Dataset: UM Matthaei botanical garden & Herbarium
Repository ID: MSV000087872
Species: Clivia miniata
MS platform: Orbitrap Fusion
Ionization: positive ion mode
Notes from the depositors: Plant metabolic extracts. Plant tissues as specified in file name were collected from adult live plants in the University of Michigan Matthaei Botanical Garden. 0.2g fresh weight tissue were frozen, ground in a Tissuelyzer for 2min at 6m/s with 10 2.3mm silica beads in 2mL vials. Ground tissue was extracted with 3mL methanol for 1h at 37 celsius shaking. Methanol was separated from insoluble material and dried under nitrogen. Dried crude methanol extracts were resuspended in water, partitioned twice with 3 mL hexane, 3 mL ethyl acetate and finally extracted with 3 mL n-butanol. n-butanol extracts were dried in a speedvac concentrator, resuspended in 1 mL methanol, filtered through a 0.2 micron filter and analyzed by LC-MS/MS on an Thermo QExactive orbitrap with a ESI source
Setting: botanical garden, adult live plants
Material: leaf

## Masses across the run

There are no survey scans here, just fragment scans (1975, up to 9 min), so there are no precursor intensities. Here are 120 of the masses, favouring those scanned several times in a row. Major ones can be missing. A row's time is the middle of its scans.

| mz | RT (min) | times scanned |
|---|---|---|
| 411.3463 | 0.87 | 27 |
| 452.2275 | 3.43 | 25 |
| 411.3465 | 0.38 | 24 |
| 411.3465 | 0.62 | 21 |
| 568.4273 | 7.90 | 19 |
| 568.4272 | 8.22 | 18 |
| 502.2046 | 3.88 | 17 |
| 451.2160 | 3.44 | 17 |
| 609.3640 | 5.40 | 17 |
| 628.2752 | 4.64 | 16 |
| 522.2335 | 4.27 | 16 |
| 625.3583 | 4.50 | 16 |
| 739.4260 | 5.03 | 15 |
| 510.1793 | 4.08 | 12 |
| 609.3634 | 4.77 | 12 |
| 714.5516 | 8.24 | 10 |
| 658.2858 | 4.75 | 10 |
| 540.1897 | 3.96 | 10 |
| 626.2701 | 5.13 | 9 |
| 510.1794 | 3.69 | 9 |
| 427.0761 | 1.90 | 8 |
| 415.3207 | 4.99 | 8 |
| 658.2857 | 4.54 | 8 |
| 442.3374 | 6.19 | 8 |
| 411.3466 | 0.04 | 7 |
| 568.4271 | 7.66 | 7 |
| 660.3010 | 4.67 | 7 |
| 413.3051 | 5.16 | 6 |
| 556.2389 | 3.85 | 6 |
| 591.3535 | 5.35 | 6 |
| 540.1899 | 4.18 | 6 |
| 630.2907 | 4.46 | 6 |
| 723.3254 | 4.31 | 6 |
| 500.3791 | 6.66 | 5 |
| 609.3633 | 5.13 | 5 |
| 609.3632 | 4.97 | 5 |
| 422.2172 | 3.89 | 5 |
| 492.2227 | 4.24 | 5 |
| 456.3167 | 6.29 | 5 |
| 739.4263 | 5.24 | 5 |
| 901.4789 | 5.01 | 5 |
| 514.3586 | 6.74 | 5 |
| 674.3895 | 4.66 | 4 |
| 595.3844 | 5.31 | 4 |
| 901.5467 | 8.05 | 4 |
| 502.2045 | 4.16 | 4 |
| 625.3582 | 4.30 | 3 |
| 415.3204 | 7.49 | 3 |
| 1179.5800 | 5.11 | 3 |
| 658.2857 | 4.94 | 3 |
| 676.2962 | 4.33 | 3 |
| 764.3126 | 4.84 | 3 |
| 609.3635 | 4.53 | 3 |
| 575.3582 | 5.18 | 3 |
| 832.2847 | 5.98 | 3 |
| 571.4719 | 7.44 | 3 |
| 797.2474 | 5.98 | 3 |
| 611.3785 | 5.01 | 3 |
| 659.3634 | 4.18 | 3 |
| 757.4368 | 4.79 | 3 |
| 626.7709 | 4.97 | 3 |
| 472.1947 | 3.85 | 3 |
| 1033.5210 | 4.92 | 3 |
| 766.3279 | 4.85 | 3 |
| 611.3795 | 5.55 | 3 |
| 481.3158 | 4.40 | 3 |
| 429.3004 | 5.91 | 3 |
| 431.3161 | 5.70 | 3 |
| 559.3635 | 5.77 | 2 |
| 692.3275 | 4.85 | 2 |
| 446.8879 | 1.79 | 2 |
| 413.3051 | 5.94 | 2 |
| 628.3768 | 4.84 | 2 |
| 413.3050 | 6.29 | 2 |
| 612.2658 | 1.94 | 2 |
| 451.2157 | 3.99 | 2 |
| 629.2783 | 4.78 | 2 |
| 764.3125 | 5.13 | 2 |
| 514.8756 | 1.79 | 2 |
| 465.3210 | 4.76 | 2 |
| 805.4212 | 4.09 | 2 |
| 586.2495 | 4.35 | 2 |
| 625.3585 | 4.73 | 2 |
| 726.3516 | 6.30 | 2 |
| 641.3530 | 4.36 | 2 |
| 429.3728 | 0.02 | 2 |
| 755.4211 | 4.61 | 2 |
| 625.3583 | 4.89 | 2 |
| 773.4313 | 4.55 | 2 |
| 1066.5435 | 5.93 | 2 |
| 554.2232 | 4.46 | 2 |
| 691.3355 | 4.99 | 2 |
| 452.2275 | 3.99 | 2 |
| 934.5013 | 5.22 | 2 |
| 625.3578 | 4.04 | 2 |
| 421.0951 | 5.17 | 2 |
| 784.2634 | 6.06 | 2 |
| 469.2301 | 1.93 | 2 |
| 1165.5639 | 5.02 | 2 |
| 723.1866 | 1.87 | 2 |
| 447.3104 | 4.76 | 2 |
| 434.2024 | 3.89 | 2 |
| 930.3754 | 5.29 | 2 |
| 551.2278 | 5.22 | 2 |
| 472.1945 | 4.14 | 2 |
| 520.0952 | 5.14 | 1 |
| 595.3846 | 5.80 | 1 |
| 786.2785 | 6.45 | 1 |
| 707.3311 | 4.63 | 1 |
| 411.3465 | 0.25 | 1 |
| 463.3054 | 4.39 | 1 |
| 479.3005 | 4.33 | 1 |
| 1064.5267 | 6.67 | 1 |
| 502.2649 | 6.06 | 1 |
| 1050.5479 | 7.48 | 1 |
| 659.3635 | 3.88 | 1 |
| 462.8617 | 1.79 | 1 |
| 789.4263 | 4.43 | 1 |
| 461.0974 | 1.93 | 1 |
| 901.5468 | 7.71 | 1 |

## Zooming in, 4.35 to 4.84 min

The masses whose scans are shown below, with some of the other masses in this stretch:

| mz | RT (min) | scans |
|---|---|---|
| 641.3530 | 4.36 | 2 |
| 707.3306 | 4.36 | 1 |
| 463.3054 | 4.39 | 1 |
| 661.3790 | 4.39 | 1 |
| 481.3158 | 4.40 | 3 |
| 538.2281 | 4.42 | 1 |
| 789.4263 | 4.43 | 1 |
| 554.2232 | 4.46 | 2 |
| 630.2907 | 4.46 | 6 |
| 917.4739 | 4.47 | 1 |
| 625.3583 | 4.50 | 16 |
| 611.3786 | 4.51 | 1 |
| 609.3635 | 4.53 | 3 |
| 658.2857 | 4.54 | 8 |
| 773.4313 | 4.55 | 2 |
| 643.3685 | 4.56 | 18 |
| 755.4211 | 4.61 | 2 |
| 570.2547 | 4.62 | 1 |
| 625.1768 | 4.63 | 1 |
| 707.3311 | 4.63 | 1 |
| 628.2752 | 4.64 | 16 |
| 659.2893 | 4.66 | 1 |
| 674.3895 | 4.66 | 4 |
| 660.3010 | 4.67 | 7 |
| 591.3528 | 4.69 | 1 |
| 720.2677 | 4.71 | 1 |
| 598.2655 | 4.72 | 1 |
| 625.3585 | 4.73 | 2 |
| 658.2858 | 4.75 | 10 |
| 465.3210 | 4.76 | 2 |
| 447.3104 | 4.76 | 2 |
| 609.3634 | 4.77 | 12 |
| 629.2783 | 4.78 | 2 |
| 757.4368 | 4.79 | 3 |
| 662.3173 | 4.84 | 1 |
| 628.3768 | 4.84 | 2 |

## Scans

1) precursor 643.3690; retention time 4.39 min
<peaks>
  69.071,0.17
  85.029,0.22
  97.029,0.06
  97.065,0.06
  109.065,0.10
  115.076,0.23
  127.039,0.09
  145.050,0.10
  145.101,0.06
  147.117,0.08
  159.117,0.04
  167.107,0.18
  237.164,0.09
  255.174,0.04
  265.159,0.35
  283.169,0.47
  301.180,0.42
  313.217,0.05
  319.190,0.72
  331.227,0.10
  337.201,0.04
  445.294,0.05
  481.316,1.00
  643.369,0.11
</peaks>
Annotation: Ion C33H55O12+, likely [M+H]+ of C33H54O12; structure open.
Peak assignments: 643.369 C33H55O12+ precursor; 481.316 C27H45O7+; 445.294 C27H41O5+; 337.201 C19H29O5+; 331.227 C21H31O3+; 319.190 C19H27O4+; 313.217 C21H29O2+; 301.180 C19H25O3+; 283.169 C19H23O2+; 265.159 C19H21O+; 255.174 C18H23O+; 237.164 C18H21+; 167.107 C10H15O2+; 159.117 C12H15+; 147.117 C11H15+; 145.101 C11H13+; 145.050 C6H9O4+; 127.039 C6H7O3+; 115.076 C6H11O2+; 109.065 C7H9O+; 97.065 C6H9O+; 97.029 C5H5O2+; 85.029 C4H5O2+; 69.071 C5H9+

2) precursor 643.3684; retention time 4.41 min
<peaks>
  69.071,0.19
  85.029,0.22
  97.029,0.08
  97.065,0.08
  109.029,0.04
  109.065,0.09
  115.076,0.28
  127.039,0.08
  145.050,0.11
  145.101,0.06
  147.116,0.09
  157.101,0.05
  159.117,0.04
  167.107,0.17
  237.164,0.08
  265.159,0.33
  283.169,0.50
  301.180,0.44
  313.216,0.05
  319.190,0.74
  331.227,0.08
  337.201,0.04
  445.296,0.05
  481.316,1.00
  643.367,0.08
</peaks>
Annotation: Ion C33H55O12+, likely [M+H]+ of C33H54O12; structure open.
Peak assignments: 643.367 C33H55O12+ precursor; 481.316 C27H45O7+; 445.296 C27H41O5+; 337.201 C19H29O5+; 331.227 C21H31O3+; 319.190 C19H27O4+; 313.216 C21H29O2+; 301.180 C19H25O3+; 283.169 C19H23O2+; 265.159 C19H21O+; 237.164 C18H21+; 167.107 C10H15O2+; 159.117 C12H15+; 157.101 C12H13+; 147.116 C11H15+; 145.101 C11H13+; 145.050 C6H9O4+; 127.039 C6H7O3+; 115.076 C6H11O2+; 109.065 C7H9O+; 109.029 C6H5O2+; 97.065 C6H9O+; 97.029 C5H5O2+; 85.029 C4H5O2+; 69.071 C5H9+

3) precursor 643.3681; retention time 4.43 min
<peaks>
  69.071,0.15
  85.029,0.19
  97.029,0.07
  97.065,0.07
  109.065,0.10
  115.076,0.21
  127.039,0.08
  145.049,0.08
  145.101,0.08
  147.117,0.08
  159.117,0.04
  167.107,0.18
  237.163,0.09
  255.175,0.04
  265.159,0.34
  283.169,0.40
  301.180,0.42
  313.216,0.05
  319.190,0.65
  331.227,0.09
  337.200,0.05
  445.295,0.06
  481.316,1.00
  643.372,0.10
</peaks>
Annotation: Ion C33H55O12+, likely [M+H]+ of C33H54O12; structure open.
Peak assignments: 643.372 C33H55O12+ precursor; 481.316 C27H45O7+; 445.295 C27H41O5+; 337.200 C19H29O5+; 331.227 C21H31O3+; 319.190 C19H27O4+; 313.216 C21H29O2+; 301.180 C19H25O3+; 283.169 C19H23O2+; 265.159 C19H21O+; 255.175 C18H23O+; 237.163 C18H21+; 167.107 C10H15O2+; 159.117 C12H15+; 147.117 C11H15+; 145.101 C11H13+; 145.049 C6H9O4+; 127.039 C6H7O3+; 115.076 C6H11O2+; 109.065 C7H9O+; 97.065 C6H9O+; 97.029 C5H5O2+; 85.029 C4H5O2+; 69.071 C5H9+

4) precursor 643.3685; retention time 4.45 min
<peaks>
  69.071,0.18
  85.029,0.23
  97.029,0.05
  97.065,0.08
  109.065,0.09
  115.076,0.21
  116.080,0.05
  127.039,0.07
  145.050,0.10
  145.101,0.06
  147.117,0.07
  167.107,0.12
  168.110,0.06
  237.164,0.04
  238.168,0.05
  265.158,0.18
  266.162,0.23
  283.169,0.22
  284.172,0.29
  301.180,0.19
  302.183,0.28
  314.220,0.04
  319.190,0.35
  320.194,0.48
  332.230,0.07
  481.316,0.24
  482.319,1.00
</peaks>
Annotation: Ion C33H55O12+, likely [M+H]+ of C33H54O12; structure open.

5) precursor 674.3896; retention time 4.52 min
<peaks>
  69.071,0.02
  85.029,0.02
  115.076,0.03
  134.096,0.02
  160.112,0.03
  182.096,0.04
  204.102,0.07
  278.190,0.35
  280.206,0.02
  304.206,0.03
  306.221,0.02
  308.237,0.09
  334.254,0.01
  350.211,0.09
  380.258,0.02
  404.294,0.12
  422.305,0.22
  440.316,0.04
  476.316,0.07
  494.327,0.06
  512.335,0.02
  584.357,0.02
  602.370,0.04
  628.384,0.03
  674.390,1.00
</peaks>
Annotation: Mass differences fit C6H12O6 to 494.327. Formula candidates: C37H56NO10+ 0.72. Assuming C37H56NO10+: peaks explained: 628.384 C36H54NO8+, 602.370 C34H52NO8+, 584.357 C34H50NO7+, 494.327 C31H44NO4+, 476.316 C31H42NO3+, 440.316 C28H42NO3+, 422.305 C28H40NO2+, 404.294 C28H38NO+, 380.258 C25H34NO2+, 350.211 C23H28NO2+, 334.254 C24H32N+, 308.237 C22H30N+, 306.221 C22H28N+, 304.206 C22H26N+, 280.206 C20H26N+, 278.190 C20H24N+, 204.102 C12H14NO2+, 182.096 C13H12N+, 160.112 C11H14N+, 134.096 C9H12N+, 115.076 C6H11O2+, 85.029 C4H5O2+, 69.071 C5H9+. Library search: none.

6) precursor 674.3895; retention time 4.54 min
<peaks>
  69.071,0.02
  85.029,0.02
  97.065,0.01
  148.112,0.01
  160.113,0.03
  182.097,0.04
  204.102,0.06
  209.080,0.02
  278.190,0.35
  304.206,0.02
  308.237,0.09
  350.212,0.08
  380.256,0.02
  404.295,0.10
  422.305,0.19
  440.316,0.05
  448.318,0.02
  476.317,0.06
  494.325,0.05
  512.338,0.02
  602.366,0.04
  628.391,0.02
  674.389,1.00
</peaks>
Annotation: Mass differences fit C6H12O6 to 494.325. Low-mass fragments fit 160.113 C11H14N+, 85.029 C4H5O2+. Formula candidates: C37H56NO10+ 0.49. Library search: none.

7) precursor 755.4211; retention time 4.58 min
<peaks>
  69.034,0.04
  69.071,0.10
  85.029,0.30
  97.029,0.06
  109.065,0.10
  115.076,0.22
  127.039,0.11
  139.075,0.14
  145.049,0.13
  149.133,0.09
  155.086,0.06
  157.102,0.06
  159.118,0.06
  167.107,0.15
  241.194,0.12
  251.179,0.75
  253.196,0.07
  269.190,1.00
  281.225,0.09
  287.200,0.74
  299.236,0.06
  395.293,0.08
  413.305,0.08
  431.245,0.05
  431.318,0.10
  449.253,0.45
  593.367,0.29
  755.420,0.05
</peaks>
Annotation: Ion formula C39H63O14+; adduct and structure open.
Peak assignments: 755.420 C39H63O14+ precursor; 593.367 C33H53O9+; 449.253 C25H37O7+; 431.318 C27H43O4+; 431.245 C25H35O6+; 413.305 C27H41O3+; 395.293 C27H39O2+; 299.236 C21H31O+; 287.200 C19H27O2+; 281.225 C21H29+; 269.190 C19H25O+; 253.196 C19H25+; 251.179 C19H23+; 241.194 C18H25+; 167.107 C10H15O2+; 159.118 C12H15+; 157.102 C12H13+; 155.086 C12H11+; 149.133 C11H17+; 145.049 C6H9O4+; 139.075 C8H11O2+; 127.039 C6H7O3+; 115.076 C6H11O2+; 109.065 C7H9O+; 97.029 C5H5O2+; 85.029 C4H5O2+; 69.071 C5H9+; 69.034 C4H5O+

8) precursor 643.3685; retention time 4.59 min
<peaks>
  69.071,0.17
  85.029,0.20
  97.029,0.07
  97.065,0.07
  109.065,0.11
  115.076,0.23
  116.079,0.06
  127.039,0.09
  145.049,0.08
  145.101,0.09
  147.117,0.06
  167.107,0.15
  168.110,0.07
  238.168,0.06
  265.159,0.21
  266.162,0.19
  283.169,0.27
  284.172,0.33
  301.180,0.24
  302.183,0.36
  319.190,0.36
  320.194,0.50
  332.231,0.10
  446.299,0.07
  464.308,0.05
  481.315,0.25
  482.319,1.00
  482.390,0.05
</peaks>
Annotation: Ion C33H55O12+, likely [M+H]+ of C33H54O12; structure open.

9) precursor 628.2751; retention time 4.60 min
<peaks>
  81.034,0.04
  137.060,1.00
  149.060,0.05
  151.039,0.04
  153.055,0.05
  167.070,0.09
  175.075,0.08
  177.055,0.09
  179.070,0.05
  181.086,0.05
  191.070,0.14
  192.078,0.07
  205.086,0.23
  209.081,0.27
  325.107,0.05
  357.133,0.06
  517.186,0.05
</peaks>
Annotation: Ion C33H42NO11+, likely [M+NH4]+ of C33H38O11; structure open.
Peak assignments: 517.186 C30H29O8+; 357.133 C20H21O6+; 325.107 C19H17O5+; 209.081 C11H13O4+; 205.086 C12H13O3+; 191.070 C11H11O3+; 181.086 C10H13O3+; 179.070 C10H11O3+; 177.055 C10H9O3+; 175.075 C11H11O2+; 167.070 C9H11O3+; 153.055 C8H9O3+; 151.039 C8H7O3+; 149.060 C9H9O2+; 137.060 C8H9O2+; 81.034 C5H5O+

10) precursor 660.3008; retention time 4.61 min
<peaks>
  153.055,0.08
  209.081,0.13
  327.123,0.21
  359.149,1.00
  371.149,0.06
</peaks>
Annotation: Ion C34H46NO12+, likely [M+NH4]+ of C34H42O12; structure open.
Peak assignments: 371.149 C21H23O6+; 359.149 C20H23O6+; 327.123 C19H19O5+; 209.081 C11H13O4+; 153.055 C8H9O3+

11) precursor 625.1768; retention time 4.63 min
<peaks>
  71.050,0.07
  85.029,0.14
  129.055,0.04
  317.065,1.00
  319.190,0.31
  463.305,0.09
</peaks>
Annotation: Ion formula C28H33O16+; adduct and structure open. Class: Flavonoids.
Peak assignments: 319.190 C19H27O4+; 317.065 C16H13O7+; 129.055 C6H9O3+; 85.029 C4H5O2+; 71.050 C4H7O+

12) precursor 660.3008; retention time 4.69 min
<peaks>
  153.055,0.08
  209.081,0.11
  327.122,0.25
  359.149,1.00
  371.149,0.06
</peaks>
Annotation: Ion C34H46NO12+, likely [M+NH4]+ of C34H42O12; structure open.
Peak assignments: 371.149 C21H23O6+; 359.149 C20H23O6+; 327.122 C19H19O5+; 209.081 C11H13O4+; 153.055 C8H9O3+

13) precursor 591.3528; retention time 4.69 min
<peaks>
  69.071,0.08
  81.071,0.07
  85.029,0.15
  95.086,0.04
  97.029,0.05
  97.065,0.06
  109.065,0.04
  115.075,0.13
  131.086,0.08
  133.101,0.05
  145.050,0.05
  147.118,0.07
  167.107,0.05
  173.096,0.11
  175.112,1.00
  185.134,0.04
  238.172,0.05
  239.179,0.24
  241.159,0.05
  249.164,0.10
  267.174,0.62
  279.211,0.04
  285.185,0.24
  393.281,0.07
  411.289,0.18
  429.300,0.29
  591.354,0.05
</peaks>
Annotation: Ion formula C33H51O9+; adduct and structure open.
Peak assignments: 591.354 C33H51O9+ precursor; 429.300 C27H41O4+; 411.289 C27H39O3+; 393.281 C27H37O2+; 285.185 C19H25O2+; 279.211 C21H27+; 267.174 C19H23O+; 249.164 C19H21+; 241.159 C17H21O+; 239.179 C18H23+; 185.134 C14H17+; 175.112 C12H15O+; 173.096 C12H13O+; 167.107 C10H15O2+; 147.118 C11H15+; 145.050 C6H9O4+; 133.101 C10H13+; 131.086 C10H11+; 115.075 C6H11O2+; 109.065 C7H9O+; 97.065 C6H9O+; 97.029 C5H5O2+; 95.086 C7H11+; 85.029 C4H5O2+; 81.071 C6H9+; 69.071 C5H9+

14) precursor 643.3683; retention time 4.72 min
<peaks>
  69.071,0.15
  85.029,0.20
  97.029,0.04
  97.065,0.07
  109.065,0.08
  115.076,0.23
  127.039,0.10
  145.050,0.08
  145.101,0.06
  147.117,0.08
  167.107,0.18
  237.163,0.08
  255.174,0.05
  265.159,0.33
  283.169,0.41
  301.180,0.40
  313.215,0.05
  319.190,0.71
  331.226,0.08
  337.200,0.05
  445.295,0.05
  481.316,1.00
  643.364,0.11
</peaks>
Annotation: Ion C33H55O12+, likely [M+H]+ of C33H54O12; structure open. Class: Steroids and steroid derivatives.
Peak assignments: 643.364 C33H55O12+ precursor; 481.316 C27H45O7+; 445.295 C27H41O5+; 337.200 C19H29O5+; 331.226 C21H31O3+; 319.190 C19H27O4+; 313.215 C21H29O2+; 301.180 C19H25O3+; 283.169 C19H23O2+; 265.159 C19H21O+; 255.174 C18H23O+; 237.163 C18H21+; 167.107 C10H15O2+; 147.117 C11H15+; 145.101 C11H13+; 145.050 C6H9O4+; 127.039 C6H7O3+; 115.076 C6H11O2+; 109.065 C7H9O+; 97.065 C6H9O+; 97.029 C5H5O2+; 85.029 C4H5O2+; 69.071 C5H9+

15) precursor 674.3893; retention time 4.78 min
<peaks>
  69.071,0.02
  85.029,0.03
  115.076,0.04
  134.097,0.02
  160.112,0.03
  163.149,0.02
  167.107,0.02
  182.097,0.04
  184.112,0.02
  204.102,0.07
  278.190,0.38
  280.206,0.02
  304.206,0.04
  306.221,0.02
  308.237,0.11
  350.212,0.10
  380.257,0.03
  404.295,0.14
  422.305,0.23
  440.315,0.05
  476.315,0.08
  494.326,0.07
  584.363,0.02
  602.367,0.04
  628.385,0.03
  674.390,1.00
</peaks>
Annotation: Mass differences fit C6H12O6 to 494.326. Formula candidates: C37H56NO10+ 0.70; C30H61NO13P+ 0.11. Assuming C37H56NO10+: peaks explained: 628.385 C36H54NO8+, 602.367 C34H52NO8+, 494.326 C31H44NO4+, 476.315 C31H42NO3+, 440.315 C28H42NO3+, 422.305 C28H40NO2+, 404.295 C28H38NO+, 350.212 C23H28NO2+, 308.237 C22H30N+, 306.221 C22H28N+, 304.206 C22H26N+, 280.206 C20H26N+, 278.190 C20H24N+, 204.102 C12H14NO2+, 184.112 C13H14N+, 182.097 C13H12N+, 167.107 C10H15O2+, 163.149 C12H19+, 160.112 C11H14N+, 134.097 C9H12N+, 115.076 C6H11O2+, 85.029 C4H5O2+, 69.071 C5H9+. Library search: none.

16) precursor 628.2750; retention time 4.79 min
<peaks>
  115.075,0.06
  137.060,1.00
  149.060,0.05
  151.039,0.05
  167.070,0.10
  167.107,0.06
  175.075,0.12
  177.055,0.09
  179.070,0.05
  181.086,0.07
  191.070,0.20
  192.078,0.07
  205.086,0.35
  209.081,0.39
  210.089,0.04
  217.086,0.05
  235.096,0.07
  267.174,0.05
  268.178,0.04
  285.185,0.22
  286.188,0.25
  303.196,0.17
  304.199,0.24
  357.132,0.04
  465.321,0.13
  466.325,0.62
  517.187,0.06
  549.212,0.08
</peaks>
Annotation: Ion C33H42NO11+, likely [M+NH4]+ of C33H38O11; structure open.
Peak assignments: 549.212 C31H33O9+; 517.187 C30H29O8+; 357.132 C20H21O6+; 303.196 C19H27O3+; 285.185 C19H25O2+; 267.174 C19H23O+; 235.096 C13H15O4+; 217.086 C13H13O3+; 209.081 C11H13O4+; 205.086 C12H13O3+; 191.070 C11H11O3+; 181.086 C10H13O3+; 179.070 C10H11O3+; 177.055 C10H9O3+; 175.075 C11H11O2+; 167.107 C10H15O2+; 167.070 C9H11O3+; 151.039 C8H7O3+; 149.060 C9H9O2+; 137.060 C8H9O2+; 115.075 C6H11O2+

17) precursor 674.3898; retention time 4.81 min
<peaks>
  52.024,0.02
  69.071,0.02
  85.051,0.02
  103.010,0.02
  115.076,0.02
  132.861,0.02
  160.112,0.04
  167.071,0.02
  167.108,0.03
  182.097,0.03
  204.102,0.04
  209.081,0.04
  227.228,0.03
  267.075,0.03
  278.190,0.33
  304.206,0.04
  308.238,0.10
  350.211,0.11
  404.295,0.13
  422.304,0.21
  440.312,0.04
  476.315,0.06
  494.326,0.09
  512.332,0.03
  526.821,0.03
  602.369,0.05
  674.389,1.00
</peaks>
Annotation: Mass differences fit C6H12O6 to 494.326. Low-mass fragments fit 167.071 C9H11O3+, 160.112 C11H14N+, 115.076 C6H11O2+, 69.071 C5H9+. Formula candidates: C37H56NO10+ 0.48. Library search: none.

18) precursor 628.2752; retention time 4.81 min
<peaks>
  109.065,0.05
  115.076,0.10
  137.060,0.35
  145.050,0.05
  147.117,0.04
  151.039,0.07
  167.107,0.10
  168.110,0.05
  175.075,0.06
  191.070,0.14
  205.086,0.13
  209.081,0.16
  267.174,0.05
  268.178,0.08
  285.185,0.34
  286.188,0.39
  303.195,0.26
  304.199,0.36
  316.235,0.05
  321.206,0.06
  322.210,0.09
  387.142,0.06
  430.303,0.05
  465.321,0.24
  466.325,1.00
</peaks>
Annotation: Ion formula C33H42NO11+; adduct and structure open. A better scan would help confirm this. Some main peaks are unassigned, so the spectrum may be mixed.

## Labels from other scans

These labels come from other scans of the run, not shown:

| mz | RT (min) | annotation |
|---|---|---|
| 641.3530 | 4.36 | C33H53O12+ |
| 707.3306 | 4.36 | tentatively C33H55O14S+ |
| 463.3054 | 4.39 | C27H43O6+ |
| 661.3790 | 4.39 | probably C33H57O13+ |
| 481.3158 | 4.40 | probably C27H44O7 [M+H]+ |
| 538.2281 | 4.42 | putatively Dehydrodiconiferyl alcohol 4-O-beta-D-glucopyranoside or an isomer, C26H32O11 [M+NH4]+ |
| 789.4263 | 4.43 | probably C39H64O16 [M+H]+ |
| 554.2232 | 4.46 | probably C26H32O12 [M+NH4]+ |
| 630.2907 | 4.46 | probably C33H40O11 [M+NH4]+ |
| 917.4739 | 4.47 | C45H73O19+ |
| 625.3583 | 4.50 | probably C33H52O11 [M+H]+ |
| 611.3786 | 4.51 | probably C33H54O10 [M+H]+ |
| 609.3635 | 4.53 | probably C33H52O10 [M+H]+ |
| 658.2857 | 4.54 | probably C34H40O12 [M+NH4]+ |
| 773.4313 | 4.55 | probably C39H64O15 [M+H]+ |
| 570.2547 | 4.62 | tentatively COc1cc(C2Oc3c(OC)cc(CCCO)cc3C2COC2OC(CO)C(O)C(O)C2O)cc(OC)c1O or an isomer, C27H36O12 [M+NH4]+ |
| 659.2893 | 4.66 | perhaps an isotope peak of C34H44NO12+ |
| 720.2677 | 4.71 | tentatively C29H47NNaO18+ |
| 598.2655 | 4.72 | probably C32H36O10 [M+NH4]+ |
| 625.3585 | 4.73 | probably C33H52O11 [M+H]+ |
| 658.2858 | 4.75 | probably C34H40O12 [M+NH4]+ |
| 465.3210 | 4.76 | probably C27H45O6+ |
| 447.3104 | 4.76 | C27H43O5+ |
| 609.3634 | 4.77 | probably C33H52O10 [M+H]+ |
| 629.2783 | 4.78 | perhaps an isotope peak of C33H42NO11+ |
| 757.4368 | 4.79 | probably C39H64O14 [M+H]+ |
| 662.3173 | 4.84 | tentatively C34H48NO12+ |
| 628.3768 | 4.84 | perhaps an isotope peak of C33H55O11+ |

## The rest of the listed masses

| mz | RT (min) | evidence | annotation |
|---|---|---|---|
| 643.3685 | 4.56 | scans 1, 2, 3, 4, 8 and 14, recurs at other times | probably C33H54O12 [M+H]+ (perhaps background, or a peak's tail) |
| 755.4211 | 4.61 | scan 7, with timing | probably [M+H-H2O]+ of the molecule that gives 773.4313 (C39H64O15) |
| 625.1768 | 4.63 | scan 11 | C28H33O16+ |
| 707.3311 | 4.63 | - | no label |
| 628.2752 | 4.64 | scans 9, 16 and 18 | probably C33H38O11 [M+NH4]+ |
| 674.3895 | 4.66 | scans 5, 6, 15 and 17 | no label |
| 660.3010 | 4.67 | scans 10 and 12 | probably C34H42O12 [M+NH4]+ |
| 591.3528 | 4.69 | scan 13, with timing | probably [M+H-H2O]+ of the molecule that gives 609.3634 (C33H52O10) |

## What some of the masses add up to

- At 4.55 min, 2 masses probably come from one molecule, C39H64O15: 773.4313 [M+H]+ and 755.4211 [M+H-H2O]+.
- At 4.77 min, 2 masses probably come from one molecule, C33H52O10: 609.3634 [M+H]+ and 591.3528 [M+H-H2O]+.